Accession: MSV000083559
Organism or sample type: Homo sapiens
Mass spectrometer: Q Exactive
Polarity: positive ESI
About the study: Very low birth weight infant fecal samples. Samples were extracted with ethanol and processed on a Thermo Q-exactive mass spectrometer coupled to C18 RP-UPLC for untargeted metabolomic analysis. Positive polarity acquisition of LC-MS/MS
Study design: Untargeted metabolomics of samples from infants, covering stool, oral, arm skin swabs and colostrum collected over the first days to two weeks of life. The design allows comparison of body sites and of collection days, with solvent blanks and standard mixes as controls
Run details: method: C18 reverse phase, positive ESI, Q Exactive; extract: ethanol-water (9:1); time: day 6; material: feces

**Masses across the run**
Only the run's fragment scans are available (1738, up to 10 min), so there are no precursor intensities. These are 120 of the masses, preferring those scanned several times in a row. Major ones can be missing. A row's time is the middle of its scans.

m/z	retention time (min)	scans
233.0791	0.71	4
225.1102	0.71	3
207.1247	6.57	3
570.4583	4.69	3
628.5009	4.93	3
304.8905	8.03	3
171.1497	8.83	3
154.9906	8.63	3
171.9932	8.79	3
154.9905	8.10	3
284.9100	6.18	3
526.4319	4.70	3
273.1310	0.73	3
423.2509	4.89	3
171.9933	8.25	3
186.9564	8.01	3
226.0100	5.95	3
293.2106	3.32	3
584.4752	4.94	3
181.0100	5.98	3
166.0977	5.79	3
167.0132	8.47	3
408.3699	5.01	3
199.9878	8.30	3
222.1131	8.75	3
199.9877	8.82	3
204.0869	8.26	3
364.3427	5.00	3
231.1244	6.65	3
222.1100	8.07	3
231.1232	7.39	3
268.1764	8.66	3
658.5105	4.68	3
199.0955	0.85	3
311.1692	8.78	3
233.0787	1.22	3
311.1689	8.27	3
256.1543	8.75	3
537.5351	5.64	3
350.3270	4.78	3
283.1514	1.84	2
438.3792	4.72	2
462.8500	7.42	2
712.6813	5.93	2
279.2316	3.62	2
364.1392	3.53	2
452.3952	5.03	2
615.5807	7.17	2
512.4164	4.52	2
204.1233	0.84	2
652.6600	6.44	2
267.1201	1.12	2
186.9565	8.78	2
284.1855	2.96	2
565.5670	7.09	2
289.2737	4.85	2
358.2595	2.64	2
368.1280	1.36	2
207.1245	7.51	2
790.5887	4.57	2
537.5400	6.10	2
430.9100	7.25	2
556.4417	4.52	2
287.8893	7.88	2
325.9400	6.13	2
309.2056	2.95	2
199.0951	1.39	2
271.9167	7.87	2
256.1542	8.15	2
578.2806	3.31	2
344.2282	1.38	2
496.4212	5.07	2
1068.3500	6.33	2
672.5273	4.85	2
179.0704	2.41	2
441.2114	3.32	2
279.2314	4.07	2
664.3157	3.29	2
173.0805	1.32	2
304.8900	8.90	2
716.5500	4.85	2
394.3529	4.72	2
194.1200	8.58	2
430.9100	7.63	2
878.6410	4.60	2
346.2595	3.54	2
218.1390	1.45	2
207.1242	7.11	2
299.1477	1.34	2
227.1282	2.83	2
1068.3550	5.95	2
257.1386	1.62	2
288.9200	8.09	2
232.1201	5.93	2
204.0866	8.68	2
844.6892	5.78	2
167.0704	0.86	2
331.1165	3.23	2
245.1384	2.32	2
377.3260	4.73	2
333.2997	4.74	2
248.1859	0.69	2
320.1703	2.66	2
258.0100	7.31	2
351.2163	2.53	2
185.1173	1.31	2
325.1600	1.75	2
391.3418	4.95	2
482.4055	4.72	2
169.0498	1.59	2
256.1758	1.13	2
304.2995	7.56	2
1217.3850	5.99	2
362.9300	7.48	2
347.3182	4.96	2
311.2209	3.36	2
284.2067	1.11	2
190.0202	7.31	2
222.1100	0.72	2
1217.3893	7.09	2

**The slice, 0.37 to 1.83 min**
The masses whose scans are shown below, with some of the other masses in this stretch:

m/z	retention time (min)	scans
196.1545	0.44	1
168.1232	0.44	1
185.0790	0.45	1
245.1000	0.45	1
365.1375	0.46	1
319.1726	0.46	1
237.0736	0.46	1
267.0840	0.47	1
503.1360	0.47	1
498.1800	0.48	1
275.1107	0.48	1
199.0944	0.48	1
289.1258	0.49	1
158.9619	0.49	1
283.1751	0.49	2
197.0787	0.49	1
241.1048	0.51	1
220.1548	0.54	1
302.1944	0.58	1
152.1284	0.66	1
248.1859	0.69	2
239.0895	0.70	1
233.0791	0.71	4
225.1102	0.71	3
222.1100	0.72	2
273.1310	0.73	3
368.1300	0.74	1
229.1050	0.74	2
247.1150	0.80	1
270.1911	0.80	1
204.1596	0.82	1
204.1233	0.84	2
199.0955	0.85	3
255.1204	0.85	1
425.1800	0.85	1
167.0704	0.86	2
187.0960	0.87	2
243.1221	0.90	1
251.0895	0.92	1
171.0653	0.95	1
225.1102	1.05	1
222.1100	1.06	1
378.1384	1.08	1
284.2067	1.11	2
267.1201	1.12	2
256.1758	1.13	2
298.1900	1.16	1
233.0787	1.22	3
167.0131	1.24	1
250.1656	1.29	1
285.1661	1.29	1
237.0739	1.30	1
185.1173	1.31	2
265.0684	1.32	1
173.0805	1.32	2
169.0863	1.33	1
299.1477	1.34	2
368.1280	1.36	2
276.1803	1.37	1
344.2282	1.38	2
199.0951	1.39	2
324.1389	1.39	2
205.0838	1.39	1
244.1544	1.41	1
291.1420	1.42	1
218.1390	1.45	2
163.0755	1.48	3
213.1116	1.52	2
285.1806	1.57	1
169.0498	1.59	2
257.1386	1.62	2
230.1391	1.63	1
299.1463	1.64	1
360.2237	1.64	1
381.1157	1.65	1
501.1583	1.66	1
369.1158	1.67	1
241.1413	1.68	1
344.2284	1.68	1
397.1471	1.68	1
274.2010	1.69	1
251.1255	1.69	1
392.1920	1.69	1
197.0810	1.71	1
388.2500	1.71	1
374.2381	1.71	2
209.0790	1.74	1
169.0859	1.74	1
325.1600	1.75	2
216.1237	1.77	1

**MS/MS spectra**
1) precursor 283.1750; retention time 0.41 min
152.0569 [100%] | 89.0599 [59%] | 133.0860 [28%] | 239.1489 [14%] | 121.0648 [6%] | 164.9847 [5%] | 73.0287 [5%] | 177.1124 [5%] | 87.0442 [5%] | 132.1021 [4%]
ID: Fragments: 239.1489 C10H23O6+, 177.1124 C8H17O4+, 133.0860 C6H13O3+, 121.0648 C8H9O+, 89.0599 C4H9O2+, 73.0287 C3H5O2+. The ion is C12H27O7+. May be an in-source fragment. Some main peaks are unassigned, so the spectrum may be mixed.

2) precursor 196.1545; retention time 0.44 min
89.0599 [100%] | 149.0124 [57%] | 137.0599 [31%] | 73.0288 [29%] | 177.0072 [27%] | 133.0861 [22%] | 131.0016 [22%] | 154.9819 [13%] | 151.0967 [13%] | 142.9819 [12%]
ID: Precursor loses C2H7N to 151.0967. Fragments: 89.0599 C4H9O2+, 73.0288 C3H5O2+. Tentatively 2-[2-(2-Ethoxyethoxy)ethoxy]ethanol, CCOCCOCCOCCO (C8H18O4, [M+NH4]+).

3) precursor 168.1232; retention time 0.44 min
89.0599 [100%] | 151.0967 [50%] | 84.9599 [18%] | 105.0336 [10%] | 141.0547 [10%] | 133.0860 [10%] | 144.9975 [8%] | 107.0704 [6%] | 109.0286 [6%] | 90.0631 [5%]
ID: Precursor loses NH3 to 151.0967, H2O + NH3 to 133.0860. Assigned product ions: 151.0967 C6H15O4+, 133.0860 C6H13O3+, 89.0599 C4H9O2+. Likely Triethylene glycol, OCCOCCOCCO (C6H14O4, [M+NH4]+).
Ranked candidates for C6H14O4 [M+NH4]+:
Triethylene glycol, OCCOCCOCCO: 0.79
something else: 0.21

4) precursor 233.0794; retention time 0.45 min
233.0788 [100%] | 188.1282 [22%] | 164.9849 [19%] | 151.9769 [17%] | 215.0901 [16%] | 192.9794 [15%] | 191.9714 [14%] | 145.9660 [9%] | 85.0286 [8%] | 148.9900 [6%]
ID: Reads as inorganic or metal-containing ion. A better scan would help confirm this.

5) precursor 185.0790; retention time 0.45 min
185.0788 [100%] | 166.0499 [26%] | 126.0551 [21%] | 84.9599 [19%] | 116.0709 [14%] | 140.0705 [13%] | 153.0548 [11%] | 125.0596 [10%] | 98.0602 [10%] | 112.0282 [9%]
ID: Low-mass fragments fit 116.0709 C5H10NO2+.

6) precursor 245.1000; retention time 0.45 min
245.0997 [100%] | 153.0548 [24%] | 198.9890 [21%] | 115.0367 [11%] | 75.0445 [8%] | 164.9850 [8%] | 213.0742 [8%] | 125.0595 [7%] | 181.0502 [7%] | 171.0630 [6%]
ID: Precursor loses CH4O to 213.0742. C9H18NaO6+; most likely C9H18O6 as [M+Na]+. No structure assigned. Another ion of the same compound would help confirm this.

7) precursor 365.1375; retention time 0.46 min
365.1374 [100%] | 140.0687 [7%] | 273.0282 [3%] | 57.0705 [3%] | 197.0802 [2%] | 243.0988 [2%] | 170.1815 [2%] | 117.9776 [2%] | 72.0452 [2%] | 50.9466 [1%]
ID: Ion formula probably C20H22NaO5+. A better scan would help confirm this.

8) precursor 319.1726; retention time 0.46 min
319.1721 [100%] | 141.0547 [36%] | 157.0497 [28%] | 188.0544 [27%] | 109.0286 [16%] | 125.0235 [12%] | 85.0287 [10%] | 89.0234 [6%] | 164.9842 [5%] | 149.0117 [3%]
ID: Low-mass fragments fit 109.0286 C6H5O2+, 89.0234 C3H5O3+, 85.0287 C4H5O2+.

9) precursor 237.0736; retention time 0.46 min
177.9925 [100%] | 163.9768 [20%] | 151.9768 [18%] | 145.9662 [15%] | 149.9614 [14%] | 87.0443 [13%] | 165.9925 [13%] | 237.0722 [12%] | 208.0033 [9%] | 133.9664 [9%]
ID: Ion formula probably C10H14NaO5+. Another ion of the same compound would help confirm this. Some main peaks are unassigned, so the spectrum may be mixed.

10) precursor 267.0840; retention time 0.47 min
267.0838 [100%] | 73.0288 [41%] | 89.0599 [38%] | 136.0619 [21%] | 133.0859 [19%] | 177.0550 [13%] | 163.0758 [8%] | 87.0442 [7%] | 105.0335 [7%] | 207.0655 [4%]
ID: Ion formula probably C11H16NaO6+. A better scan would help confirm this.

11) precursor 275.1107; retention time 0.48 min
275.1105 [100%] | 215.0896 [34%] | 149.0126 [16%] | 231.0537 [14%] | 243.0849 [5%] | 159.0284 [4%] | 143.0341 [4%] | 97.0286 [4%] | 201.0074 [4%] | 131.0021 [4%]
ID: Precursor loses CH4O to 243.0849, C2H4O2 to 215.0896. The ion is C10H20NaO7+. A better scan would help confirm this.

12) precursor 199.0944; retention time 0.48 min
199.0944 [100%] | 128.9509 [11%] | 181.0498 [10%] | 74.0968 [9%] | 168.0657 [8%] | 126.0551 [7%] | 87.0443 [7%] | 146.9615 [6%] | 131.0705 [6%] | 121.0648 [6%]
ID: Assigned ions: 131.0705 C6H11O3+, 121.0648 C8H9O+, 87.0443 C4H7O2+. C8H16NaO4+; most likely C8H16O4 as [M+Na]+. No structure assigned.

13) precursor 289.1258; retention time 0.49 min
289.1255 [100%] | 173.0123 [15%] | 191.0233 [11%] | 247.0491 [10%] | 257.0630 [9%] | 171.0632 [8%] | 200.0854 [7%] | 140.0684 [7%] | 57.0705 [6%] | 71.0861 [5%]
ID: The ion is C11H22NaO7+. Another ion of the same compound would help confirm this.

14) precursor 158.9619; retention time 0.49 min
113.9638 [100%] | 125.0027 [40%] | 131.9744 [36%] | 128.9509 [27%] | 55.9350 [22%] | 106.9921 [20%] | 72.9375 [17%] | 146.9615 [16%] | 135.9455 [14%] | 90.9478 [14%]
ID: Reads as salt cluster ion.

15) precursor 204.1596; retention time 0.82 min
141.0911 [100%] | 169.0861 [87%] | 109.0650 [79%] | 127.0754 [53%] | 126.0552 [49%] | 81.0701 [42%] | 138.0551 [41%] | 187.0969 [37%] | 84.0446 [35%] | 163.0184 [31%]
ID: Fragments: 141.0911 C8H13O2+, 127.0754 C7H11O2+, 109.0650 C7H9O+. The ion is C10H22NO3+.

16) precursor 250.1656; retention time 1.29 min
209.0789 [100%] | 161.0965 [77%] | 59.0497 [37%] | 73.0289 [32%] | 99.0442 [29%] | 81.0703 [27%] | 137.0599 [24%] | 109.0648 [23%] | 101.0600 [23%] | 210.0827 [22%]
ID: Ion formula probably C11H24NO5+. Another ion of the same compound would help confirm this.

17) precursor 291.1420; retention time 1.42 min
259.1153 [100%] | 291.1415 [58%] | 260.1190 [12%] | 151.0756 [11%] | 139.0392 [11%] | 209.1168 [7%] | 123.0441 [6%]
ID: Precursor loses CH4O to 259.1153. Ion formula probably C11H24NaO7+. Another ion of the same compound would help confirm this.

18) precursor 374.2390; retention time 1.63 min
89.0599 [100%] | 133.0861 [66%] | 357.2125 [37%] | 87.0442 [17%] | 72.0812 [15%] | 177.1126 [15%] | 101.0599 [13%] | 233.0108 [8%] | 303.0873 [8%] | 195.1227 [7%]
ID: Peaks explained: 357.2125 C15H33O9+, 133.0861 C6H13O3+, 89.0599 C4H9O2+, 87.0442 C4H7O2+. C15H36NO9+; most likely C15H32O9 as [M+NH4]+. No structure assigned. Class: Glycerolipids.
Ranked candidates for C15H32O9 [M+NH4]+:
1,3-bis[2-[2-(2-hydroxyethoxy)ethoxy]ethoxy]propan-2-ol, OCCOCCOCCOCC(O)COCCOCCOCCO: 0.32
OCCOCCOCC(COCCOCCO)OCCOCCO: 0.07
OCCOCCOCCOCCOCCOCCOCC(O)CO: 0.04
something else: 0.57

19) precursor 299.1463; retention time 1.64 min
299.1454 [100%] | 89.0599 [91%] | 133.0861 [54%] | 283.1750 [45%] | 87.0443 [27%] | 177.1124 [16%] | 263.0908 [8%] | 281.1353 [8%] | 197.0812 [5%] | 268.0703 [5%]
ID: C13H24NaO6+; most likely C13H24O6 as [M+Na]+. No structure assigned. A better scan would help confirm this.

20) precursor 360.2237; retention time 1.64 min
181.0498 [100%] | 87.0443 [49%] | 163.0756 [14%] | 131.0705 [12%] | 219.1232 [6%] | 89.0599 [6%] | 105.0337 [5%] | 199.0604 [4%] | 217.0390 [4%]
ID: Low-mass fragments fit 131.0705 C6H11O3+, 89.0599 C4H9O2+, 87.0443 C4H7O2+.

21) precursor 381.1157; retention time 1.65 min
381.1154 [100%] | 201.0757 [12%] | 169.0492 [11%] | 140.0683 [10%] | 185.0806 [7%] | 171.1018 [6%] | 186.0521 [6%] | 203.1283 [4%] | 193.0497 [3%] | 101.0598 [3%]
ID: Assigned ions: 201.0757 C9H13O5+, 169.0492 C8H9O4+. Ion formula probably C16H22NaO9+.

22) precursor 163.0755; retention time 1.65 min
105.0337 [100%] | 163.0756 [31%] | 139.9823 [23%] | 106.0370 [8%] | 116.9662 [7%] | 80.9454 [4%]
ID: The ion is C10H11O2+.
Ranked candidates for C10H10O2 [M+H]+:
Allyl benzoate, C=CCOC(=O)c1ccccc1: 0.30
Benzoylacetone, CC(=O)CC(=O)c1ccccc1: 0.17
something else: 0.53

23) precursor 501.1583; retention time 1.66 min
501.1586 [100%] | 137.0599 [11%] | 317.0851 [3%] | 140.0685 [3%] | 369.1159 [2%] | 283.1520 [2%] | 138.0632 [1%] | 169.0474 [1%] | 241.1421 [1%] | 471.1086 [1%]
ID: Precursor loses C5H8O4 to 369.1159. Peaks explained: 369.1159 C15H22NaO9+, 317.0851 C11H18NaO9+, 283.1520 C13H24NaO5+, 241.1421 C11H22NaO4+, 169.0474 C6H10NaO4+, 137.0599 C8H9O2+. [M+Na]+ of C20H30O13; a weak lead is Kelampayoside A, COc1cc(OC2OC(COC3OCC(O)(CO)C3O)C(O)C(O)C2O)cc(OC)c1OC or something close to it.
Ranked candidates for C20H30O13 [M+Na]+:
Kelampayoside A, COc1cc(OC2OC(COC3OCC(O)(CO)C3O)C(O)C(O)C2O)cc(OC)c1OC: 0.10
COc1cc(OC2OC(COC3OCC(O)C(O)C3O)C(O)C(O)C2O)cc(OC)c1OC: 0.05
something else: 0.85

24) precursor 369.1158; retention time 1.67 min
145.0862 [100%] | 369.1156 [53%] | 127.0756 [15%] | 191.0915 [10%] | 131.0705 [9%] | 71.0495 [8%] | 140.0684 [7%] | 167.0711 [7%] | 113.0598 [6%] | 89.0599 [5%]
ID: C15H22NaO9+; most likely C15H22O9 as [M+Na]+. No structure assigned. A better scan would help confirm this.

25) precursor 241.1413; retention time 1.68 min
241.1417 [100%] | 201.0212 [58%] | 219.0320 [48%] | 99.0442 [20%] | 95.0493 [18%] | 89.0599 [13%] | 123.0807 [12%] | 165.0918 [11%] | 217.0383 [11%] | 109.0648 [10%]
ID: The ion is C11H22NaO4+. Another ion of the same compound would help confirm this.

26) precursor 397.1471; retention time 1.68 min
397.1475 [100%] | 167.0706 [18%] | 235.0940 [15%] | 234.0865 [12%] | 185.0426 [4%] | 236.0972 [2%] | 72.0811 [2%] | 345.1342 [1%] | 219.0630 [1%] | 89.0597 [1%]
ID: Precursor loses C6H10O5 to 235.0940. Assigned product ions: 235.0940 C11H16NaO4+, 219.0630 C10H12NaO4+, 185.0426 C6H10NaO5+, 167.0706 C9H11O3+. [M+Na]+ of C17H26O9; a weak lead is Dihydrosyringin, COc1cc(CCCO)cc(OC)c1OC1OC(CO)C(O)C(O)C1O or something close to it.
Ranked candidates for C17H26O9 [M+Na]+:
Dihydrosyringin, COc1cc(CCCO)cc(OC)c1OC1OC(CO)C(O)C(O)C1O: 0.41
something else: 0.59

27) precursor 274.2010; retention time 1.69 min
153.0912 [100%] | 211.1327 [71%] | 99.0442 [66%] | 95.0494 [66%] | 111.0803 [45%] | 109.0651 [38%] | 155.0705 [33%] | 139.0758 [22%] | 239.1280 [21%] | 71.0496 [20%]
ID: The ion is C14H28NO4+. A better scan would help confirm this.

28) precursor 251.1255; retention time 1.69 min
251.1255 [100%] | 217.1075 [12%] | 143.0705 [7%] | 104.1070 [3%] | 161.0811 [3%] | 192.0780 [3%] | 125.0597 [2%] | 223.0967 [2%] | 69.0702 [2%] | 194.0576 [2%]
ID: Assigned product ions: 161.0811 C7H13O4+, 143.0705 C7H11O3+. C12H20NaO4+; most likely C12H20O4 as [M+Na]+. No structure assigned.

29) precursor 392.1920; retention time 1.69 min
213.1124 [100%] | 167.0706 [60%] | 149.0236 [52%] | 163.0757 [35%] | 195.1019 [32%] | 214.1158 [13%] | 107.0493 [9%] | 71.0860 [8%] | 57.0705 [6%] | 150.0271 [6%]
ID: Elutes with scan 26, and the two masses fit one molecule, C17H26O9, as [M+Na]+ there and [M+NH4]+ here. Peaks explained: 213.1124 C11H17O4+, 167.0706 C9H11O3+, 149.0236 C8H5O3+. [M+NH4]+ of C17H26O9; a weak lead is Dihydrosyringin, COc1cc(CCCO)cc(OC)c1OC1OC(CO)C(O)C(O)C1O or something close to it. Class: Organooxygen compounds.

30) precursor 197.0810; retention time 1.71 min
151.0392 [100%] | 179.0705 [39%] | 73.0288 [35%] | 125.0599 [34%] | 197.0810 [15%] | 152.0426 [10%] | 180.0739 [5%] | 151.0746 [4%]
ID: Precursor loses H2O to 179.0705, C2H6O to 151.0392. Assigned product ions: 179.0705 C10H11O3+, 151.0392 C8H7O3+. Tentatively beta-Hydroxypropiovanillone, COc1cc(C(=O)CCO)ccc1O (C10H12O4, [M+H]+). Class: Organooxygen compounds.
Ranked candidates for C10H12O4 [M+H]+:
beta-Hydroxypropiovanillone, COc1cc(C(=O)CCO)ccc1O: 0.57
3-hydroxy-1-(3-hydroxy-4-methoxyphenyl)propan-1-one, COc1ccc(C(=O)CCO)cc1O: 0.03
something else: 0.40

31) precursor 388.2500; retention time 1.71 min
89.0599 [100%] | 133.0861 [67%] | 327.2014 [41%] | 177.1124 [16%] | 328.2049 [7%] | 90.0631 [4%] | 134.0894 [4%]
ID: Low-mass fragments fit 133.0861 C6H13O3+, 89.0599 C4H9O2+.

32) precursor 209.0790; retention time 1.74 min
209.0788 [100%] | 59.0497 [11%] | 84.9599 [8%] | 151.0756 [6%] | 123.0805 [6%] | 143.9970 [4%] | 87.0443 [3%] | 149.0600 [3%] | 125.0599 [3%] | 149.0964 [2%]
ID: C9H14NaO4+; most likely C9H14O4 as [M+Na]+. No structure assigned. Another ion of the same compound would help confirm this.

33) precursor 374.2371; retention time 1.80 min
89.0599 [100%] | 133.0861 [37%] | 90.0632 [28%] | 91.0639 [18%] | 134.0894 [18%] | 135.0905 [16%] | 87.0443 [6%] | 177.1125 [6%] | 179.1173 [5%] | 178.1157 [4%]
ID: C15H36NO9+; most likely C15H32O9 as [M+NH4]+. No structure assigned. A better scan would help confirm this.
Ranked candidates for C15H32O9 [M+NH4]+:
1,3-bis[2-[2-(2-hydroxyethoxy)ethoxy]ethoxy]propan-2-ol, OCCOCCOCCOCC(O)COCCOCCOCCO: 0.23
OCCOCCOCC(COCCOCCO)OCCOCCO: 0.05
OCCOCCOCCOCCOCCOCCOCC(O)CO: 0.03
something else: 0.69

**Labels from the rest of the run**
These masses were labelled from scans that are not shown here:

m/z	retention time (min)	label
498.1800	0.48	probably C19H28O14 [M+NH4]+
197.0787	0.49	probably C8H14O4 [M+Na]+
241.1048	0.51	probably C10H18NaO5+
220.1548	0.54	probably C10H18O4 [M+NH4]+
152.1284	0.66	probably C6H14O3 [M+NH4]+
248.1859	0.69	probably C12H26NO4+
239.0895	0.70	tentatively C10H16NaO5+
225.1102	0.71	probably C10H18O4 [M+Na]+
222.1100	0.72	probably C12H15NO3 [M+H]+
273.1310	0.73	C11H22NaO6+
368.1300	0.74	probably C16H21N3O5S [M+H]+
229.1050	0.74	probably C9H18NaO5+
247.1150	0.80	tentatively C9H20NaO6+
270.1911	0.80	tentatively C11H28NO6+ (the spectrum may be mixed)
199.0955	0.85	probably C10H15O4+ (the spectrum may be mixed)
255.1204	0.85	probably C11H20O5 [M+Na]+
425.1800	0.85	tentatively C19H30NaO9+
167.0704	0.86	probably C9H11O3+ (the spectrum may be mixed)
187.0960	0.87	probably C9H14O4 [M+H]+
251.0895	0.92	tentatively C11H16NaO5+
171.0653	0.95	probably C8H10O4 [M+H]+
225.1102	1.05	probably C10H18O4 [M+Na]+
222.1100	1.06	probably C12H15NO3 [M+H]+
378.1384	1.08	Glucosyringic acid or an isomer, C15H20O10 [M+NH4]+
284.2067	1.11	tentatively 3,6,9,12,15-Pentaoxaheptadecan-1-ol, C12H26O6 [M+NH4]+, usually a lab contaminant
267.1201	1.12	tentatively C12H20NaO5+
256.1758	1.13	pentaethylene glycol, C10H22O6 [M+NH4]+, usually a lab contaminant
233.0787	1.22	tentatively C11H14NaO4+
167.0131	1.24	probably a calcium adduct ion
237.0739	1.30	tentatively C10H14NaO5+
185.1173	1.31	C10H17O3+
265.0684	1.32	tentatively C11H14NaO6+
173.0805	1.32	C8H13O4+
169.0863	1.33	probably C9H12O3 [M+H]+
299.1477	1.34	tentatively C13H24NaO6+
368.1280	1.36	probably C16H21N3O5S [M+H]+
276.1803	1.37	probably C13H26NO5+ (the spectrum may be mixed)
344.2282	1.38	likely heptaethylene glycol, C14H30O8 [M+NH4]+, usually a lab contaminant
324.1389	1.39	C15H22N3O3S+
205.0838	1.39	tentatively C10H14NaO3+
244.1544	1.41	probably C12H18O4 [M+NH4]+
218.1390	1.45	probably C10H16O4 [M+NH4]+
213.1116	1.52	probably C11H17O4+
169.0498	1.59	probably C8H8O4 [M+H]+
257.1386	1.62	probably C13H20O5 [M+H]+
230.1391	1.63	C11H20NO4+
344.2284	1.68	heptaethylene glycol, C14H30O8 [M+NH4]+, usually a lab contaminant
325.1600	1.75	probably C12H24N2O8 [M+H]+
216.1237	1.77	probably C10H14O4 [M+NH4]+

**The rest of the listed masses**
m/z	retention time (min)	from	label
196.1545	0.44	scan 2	tentatively 2-[2-(2-Ethoxyethoxy)ethoxy]ethanol, C8H18O4 [M+NH4]+, usually a lab contaminant
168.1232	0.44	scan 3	likely Triethylene glycol, C6H14O4 [M+NH4]+, usually a lab contaminant
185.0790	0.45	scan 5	not assigned
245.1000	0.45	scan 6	probably C9H18O6 [M+Na]+
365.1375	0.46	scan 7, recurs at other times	tentatively C20H22NaO5+ (perhaps background, or a peak's tail)
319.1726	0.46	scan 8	not assigned
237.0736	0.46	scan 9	tentatively C10H14NaO5+ (the spectrum may be mixed)
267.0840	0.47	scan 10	tentatively C11H16NaO6+
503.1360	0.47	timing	probably [M+Na]+ of the molecule that gives 498.1800 (C19H28O14)
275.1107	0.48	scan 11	probably C10H20NaO7+
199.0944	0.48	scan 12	probably C8H16O4 [M+Na]+
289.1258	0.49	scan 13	probably C11H22NaO7+
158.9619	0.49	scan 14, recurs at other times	probably a salt cluster ion (perhaps background, or a peak's tail)
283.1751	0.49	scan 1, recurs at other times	probably C12H27O7+ (the spectrum may be mixed) (perhaps background, or a peak's tail)
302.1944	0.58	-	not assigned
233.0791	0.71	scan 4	probably an inorganic or metal-containing ion
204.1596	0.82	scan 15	C10H22NO3+
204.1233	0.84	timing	probably [M+NH4]+ of the molecule that gives 187.0960 (C9H14O4)
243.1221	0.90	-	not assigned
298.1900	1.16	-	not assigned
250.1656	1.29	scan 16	tentatively C11H24NO5+
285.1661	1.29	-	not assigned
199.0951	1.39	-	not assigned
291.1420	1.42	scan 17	tentatively C11H24NaO7+
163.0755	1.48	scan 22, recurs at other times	C10H11O2+ (perhaps background, or a peak's tail)
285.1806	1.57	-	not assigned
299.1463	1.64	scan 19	probably C13H24O6 [M+Na]+
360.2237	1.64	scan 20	not assigned
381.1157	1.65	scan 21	tentatively C16H22NaO9+
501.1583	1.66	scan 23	tentatively Kelampayoside A or an isomer, C20H30O13 [M+Na]+
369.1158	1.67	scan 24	probably C15H22O9 [M+Na]+
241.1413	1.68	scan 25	probably C11H22NaO4+
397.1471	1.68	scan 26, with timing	probably [M+Na]+ of the molecule that gives 392.1920 (tentatively Dihydrosyringin or an isomer)
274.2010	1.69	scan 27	probably C14H28NO4+
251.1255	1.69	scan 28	probably C12H20O4 [M+Na]+
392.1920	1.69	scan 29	tentatively Dihydrosyringin or an isomer, C17H26O9 [M+NH4]+
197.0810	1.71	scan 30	tentatively beta-Hydroxypropiovanillone, C10H12O4 [M+H]+
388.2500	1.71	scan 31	not assigned
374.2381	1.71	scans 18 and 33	probably C15H32O9 [M+NH4]+
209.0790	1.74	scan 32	probably C9H14O4 [M+Na]+
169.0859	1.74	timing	probably [M+H-H2O]+ of the molecule that gives 209.0790 (C9H14O4)

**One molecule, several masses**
- At 0.48 min, 2 masses probably come from one molecule, C19H28O14: 498.1800 [M+NH4]+ and 503.1360 [M+Na]+.
- At 0.87 min, 2 masses probably come from one molecule, C9H14O4: 187.0960 [M+H]+ and 204.1233 [M+NH4]+.
- At 1.69 min, 2 masses probably come from one molecule, tentatively Dihydrosyringin or an isomer (C17H26O9): 392.1920 [M+NH4]+ and 397.1471 [M+Na]+.
- At 1.74 min, 2 masses probably come from one molecule, C9H14O4: 209.0790 [M+Na]+ and 169.0859 [M+H-H2O]+.